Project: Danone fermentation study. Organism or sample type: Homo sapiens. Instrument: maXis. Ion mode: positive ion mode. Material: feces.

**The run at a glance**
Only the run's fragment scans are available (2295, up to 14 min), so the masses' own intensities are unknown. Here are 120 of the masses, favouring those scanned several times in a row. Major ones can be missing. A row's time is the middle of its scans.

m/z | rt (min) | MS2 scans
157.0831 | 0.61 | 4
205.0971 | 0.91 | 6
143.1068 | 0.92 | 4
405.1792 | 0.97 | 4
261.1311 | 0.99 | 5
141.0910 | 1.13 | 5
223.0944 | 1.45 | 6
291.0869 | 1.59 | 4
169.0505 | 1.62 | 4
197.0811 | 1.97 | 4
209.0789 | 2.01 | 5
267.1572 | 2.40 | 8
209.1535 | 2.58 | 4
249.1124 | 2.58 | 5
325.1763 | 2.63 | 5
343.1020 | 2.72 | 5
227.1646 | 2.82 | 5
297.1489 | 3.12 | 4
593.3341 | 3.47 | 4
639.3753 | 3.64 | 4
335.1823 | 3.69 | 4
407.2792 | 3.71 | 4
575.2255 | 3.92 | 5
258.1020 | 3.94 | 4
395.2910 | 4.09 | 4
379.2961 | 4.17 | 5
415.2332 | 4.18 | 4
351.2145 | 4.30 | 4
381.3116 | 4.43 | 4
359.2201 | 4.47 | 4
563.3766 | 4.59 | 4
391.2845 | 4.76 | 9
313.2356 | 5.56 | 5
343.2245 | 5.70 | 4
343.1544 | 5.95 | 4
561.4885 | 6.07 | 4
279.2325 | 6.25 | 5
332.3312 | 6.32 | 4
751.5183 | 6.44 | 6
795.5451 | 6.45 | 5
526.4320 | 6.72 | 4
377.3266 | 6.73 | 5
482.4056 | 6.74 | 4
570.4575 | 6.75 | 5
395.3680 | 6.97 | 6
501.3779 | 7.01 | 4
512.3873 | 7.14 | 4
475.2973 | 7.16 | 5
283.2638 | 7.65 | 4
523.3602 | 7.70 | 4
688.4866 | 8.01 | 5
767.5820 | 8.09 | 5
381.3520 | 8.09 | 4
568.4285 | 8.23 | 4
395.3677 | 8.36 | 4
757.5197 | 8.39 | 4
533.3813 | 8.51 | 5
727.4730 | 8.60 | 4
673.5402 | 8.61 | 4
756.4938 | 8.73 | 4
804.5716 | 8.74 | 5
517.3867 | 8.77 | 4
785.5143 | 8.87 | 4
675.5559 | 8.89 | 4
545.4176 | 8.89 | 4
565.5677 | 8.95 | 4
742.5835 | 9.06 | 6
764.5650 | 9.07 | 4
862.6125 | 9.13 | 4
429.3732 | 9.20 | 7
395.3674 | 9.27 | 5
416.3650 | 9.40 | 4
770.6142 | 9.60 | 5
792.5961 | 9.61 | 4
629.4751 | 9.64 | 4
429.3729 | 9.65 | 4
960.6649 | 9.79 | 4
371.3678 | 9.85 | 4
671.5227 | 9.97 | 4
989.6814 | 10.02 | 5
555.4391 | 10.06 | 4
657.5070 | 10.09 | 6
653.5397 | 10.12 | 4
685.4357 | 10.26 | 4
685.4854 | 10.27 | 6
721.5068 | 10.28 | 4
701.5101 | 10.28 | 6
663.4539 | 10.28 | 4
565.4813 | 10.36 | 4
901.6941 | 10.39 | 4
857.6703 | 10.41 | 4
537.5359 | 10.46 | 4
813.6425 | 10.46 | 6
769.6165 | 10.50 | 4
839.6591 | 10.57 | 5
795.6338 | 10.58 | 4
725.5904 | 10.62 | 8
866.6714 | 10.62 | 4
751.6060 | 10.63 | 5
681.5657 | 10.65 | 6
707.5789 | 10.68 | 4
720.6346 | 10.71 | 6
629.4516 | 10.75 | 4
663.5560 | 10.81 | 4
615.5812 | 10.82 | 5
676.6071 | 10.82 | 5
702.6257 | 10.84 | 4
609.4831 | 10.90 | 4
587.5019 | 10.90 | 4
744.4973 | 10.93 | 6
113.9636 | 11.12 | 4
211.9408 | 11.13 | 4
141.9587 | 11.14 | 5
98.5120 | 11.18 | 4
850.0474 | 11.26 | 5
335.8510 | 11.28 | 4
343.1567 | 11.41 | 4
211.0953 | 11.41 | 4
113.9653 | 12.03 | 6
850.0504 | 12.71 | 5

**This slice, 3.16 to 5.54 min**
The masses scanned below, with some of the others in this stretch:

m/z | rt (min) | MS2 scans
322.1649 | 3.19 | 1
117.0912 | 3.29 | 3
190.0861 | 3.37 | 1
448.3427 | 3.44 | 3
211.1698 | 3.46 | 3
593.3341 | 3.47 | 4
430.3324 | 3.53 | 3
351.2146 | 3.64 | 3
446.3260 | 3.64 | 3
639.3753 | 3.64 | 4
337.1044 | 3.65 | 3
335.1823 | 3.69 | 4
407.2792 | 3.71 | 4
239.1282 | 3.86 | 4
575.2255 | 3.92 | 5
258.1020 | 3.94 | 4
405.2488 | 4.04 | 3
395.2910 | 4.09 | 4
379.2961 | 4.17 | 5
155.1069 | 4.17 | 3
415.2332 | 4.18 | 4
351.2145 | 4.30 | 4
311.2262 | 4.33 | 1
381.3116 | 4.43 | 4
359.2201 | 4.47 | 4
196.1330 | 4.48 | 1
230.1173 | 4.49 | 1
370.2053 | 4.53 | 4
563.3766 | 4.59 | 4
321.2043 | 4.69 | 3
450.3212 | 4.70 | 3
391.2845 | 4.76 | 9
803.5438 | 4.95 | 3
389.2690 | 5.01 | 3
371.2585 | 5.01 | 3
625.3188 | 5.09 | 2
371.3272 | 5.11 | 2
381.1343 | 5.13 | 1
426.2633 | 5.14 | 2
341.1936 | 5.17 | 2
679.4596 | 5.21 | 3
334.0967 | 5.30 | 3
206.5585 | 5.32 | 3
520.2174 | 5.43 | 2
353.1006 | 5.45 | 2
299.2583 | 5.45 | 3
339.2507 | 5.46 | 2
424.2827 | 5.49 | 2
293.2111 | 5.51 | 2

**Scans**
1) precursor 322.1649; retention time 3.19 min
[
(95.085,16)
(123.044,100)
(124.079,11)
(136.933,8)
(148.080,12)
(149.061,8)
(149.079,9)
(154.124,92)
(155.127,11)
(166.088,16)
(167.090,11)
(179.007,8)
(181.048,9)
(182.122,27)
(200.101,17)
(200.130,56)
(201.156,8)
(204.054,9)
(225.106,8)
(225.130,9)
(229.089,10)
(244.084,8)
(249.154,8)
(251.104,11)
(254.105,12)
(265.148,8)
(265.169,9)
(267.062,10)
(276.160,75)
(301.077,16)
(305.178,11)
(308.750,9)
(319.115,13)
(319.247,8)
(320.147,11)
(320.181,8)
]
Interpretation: Best ion formula, uncertain: C17H24NO5+.

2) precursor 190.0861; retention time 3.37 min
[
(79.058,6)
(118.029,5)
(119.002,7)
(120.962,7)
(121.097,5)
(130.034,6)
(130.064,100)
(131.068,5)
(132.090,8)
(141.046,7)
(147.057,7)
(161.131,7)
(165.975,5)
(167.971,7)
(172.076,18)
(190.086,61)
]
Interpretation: Ion C11H12NO2+, likely [M+H]+ of C11H11NO2; structure open.

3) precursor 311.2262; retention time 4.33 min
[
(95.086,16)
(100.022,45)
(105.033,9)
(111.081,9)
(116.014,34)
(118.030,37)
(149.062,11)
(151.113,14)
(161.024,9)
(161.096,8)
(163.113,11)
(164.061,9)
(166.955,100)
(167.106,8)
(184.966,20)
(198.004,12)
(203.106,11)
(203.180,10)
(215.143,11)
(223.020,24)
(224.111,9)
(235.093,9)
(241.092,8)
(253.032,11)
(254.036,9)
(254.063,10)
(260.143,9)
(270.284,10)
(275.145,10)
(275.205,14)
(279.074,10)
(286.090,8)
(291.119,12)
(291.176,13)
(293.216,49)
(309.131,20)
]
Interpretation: Neutral losses: H2O to 293.216, 2 H2O to 275.205. By mass alone: 111.081 C7H11O+, 95.086 C7H11+.

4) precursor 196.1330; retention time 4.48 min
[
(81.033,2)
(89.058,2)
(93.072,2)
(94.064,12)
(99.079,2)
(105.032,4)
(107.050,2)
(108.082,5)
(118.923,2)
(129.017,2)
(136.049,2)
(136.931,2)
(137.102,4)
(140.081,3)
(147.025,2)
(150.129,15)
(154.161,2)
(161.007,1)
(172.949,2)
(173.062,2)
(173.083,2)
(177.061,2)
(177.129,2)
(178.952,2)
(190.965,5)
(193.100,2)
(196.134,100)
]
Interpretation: Composition C11H18NO2+; not identified further.

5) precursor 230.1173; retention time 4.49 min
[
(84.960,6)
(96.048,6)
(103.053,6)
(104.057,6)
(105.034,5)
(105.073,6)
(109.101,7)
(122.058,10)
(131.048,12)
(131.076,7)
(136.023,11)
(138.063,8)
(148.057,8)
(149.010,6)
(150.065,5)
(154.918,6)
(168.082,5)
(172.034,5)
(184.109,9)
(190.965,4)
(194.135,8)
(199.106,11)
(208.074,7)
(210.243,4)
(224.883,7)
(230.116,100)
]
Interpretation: Best ion formula, uncertain: C14H16NO2+. This scan alone may not settle the call.

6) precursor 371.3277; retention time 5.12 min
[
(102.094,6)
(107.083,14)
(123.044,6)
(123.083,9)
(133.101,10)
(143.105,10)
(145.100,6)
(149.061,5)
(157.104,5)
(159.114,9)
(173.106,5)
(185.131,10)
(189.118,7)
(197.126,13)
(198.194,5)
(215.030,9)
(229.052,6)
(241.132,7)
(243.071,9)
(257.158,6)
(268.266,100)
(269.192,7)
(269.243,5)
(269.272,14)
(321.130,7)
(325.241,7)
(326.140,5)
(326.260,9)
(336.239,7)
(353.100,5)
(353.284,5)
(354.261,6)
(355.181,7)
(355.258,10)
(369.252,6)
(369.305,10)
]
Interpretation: Best ion formula, uncertain: C21H43N2O3+. This scan alone may not settle the call.

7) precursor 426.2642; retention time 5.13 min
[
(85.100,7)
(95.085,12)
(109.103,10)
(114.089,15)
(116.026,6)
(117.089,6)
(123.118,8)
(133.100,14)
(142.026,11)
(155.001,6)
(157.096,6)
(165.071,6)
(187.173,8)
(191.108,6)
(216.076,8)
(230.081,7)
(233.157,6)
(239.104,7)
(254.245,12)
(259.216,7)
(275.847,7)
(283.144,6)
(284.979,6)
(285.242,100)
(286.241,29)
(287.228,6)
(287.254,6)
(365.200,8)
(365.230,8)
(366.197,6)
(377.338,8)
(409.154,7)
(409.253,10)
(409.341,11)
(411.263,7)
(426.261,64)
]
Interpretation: By mass alone: 165.071 C13H9+, 123.118 C9H15+, 95.085 C7H11+.

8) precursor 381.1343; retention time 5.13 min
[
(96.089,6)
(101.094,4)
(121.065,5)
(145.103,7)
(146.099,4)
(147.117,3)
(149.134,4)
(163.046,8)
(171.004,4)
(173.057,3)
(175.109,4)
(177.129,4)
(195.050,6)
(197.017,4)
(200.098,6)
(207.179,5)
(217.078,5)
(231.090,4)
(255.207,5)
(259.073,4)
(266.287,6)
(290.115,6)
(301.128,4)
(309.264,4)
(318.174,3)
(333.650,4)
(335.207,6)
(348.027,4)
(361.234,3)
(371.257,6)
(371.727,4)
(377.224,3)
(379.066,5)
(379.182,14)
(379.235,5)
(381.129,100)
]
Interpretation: By mass alone: 147.117 C11H15+, 121.065 C8H9O+.

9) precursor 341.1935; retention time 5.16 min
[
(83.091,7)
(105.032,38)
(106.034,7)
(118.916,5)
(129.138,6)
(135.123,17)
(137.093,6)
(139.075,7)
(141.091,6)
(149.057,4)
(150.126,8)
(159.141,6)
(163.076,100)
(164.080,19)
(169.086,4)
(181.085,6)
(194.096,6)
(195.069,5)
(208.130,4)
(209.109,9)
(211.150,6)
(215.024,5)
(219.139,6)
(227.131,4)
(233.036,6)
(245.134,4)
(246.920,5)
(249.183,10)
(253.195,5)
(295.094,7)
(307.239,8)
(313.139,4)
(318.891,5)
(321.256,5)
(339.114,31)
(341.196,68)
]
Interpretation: By mass alone: 141.091 C8H13O2+, 129.138 C7H17N2+.

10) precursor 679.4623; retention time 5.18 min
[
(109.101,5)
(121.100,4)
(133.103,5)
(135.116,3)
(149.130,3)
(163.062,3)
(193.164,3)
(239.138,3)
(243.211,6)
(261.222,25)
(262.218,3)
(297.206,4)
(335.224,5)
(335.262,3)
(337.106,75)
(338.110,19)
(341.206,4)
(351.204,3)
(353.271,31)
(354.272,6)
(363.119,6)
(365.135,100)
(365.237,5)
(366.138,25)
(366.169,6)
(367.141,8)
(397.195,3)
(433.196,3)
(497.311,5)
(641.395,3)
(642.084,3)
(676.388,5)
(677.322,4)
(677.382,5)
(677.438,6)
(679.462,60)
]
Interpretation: Best ion formula, uncertain: C33H68NaO12+. This ion alone may not settle the call.

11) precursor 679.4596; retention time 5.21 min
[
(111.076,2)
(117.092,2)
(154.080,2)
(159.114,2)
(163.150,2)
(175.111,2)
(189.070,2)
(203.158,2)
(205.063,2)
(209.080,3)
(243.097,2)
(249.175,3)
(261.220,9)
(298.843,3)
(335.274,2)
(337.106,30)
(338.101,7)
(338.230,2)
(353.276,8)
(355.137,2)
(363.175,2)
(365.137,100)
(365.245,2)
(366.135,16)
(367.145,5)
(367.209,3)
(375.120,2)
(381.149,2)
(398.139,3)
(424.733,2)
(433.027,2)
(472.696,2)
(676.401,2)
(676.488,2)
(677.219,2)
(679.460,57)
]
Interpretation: Best ion formula, uncertain: C33H68NaO12+. This ion alone may not settle the call.

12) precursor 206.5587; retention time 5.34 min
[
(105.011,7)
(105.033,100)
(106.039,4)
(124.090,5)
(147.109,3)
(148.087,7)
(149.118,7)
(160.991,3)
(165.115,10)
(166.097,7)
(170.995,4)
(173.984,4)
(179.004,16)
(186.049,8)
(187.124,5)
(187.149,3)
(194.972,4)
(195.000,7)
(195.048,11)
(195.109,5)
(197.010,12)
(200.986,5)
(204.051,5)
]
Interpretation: No annotation.

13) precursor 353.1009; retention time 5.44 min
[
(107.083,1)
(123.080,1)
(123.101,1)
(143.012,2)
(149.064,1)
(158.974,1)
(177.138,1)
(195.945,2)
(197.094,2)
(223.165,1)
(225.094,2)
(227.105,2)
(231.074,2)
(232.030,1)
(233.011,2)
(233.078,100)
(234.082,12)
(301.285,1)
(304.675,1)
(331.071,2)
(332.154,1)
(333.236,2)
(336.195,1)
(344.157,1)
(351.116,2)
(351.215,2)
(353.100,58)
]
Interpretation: Best ion formula, uncertain: C18H18NaO6+. This scan alone may not settle the call. Confidence 0.80.
Peak assignments: 233.078 C11H14NaO4+ (loss of C7H4O2); 353.100 C18H18NaO6+ (precursor)

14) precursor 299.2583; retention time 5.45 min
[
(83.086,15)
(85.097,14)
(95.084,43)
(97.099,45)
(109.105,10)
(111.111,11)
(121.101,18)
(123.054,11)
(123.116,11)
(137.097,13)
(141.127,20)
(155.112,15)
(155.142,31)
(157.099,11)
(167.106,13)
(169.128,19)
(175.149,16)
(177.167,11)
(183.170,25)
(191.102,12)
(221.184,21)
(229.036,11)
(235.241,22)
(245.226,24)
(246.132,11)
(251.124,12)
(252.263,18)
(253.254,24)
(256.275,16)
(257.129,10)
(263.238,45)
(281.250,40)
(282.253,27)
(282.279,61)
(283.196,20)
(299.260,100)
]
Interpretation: Composition C18H35O3+; not identified further.

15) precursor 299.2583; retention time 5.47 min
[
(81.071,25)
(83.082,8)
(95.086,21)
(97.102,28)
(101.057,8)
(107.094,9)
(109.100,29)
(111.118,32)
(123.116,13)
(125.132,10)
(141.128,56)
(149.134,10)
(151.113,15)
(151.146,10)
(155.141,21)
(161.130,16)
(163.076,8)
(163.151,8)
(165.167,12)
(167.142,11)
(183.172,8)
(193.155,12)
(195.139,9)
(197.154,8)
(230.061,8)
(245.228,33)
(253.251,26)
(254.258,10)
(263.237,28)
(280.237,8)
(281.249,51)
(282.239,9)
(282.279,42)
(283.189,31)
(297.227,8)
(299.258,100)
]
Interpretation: Composition C18H35O3+; not identified further.

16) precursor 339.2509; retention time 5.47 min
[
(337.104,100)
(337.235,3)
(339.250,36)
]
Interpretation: Best ion formula, uncertain: C18H36NaO4+. Some main peaks are unassigned, so the spectrum may be mixed.

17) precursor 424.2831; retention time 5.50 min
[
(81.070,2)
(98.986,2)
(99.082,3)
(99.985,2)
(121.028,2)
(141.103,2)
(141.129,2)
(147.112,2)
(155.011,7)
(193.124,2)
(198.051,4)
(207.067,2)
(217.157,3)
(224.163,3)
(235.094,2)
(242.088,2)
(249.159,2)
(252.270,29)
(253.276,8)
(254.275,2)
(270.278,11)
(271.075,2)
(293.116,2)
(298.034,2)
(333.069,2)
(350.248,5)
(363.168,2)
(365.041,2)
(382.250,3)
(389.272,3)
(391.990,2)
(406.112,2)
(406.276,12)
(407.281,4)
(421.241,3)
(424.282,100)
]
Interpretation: Best ion formula, uncertain: C20H43NO6P+. Confidence 0.80.
Peak assignments: 81.070 C6H9+; 121.028 C7H5O2+; 155.011 C3H8O5P+; 252.270 C17H34N+ (loss of C3H9O6P); 270.278 C17H36NO+ (loss of C3H7O5P); 424.282 C20H43NO6P+ (precursor)

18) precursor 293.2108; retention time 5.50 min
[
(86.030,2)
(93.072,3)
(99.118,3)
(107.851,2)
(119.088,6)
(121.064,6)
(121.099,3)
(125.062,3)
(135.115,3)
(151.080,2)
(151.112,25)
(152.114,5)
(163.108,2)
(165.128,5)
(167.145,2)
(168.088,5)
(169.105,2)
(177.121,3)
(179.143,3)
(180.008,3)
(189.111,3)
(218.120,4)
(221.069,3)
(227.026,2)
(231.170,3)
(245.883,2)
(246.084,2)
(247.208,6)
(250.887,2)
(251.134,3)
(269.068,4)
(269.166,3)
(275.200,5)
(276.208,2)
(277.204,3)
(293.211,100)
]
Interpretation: Composition C18H29O3+; not identified further.

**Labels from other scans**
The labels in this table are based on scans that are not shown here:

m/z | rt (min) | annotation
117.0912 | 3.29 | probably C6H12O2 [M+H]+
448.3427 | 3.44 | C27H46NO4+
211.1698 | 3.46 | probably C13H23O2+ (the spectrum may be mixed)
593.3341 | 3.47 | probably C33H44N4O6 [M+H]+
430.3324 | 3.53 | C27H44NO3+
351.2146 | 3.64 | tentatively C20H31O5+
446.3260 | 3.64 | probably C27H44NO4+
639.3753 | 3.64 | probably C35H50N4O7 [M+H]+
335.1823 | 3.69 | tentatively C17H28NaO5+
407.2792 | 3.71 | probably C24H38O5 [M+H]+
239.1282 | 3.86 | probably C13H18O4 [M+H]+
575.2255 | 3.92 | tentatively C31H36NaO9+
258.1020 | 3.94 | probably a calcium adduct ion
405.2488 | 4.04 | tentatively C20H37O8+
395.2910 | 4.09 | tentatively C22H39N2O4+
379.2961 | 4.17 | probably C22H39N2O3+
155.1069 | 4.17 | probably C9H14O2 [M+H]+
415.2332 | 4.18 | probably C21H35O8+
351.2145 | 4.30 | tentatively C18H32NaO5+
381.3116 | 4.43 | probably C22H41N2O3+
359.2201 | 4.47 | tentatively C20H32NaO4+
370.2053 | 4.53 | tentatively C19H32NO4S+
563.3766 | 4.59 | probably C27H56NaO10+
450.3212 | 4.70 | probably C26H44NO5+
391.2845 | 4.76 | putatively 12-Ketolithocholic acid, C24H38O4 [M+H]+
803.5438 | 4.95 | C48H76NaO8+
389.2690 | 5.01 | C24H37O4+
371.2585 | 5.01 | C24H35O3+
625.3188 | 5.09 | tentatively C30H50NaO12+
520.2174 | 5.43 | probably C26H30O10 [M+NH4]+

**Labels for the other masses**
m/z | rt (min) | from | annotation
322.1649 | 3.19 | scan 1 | tentatively C17H24NO5+
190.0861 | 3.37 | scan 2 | probably C11H11NO2 [M+H]+
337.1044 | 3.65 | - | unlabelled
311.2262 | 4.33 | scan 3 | unlabelled
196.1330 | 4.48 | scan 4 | probably C11H18NO2+
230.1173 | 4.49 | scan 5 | tentatively C14H16NO2+
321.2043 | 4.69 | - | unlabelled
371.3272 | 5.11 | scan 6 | tentatively C21H43N2O3+
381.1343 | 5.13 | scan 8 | unlabelled
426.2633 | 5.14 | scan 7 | unlabelled
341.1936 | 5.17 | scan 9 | unlabelled
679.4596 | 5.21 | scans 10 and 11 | tentatively C33H68NaO12+
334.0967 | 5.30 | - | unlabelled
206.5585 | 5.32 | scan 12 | unlabelled
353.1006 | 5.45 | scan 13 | tentatively C18H18NaO6+
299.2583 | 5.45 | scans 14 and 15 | probably C18H35O3+
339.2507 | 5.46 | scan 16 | tentatively C18H36NaO4+ (the spectrum may be mixed)
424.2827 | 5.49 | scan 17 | tentatively C20H43NO6P+
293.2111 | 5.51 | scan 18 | probably C18H29O3+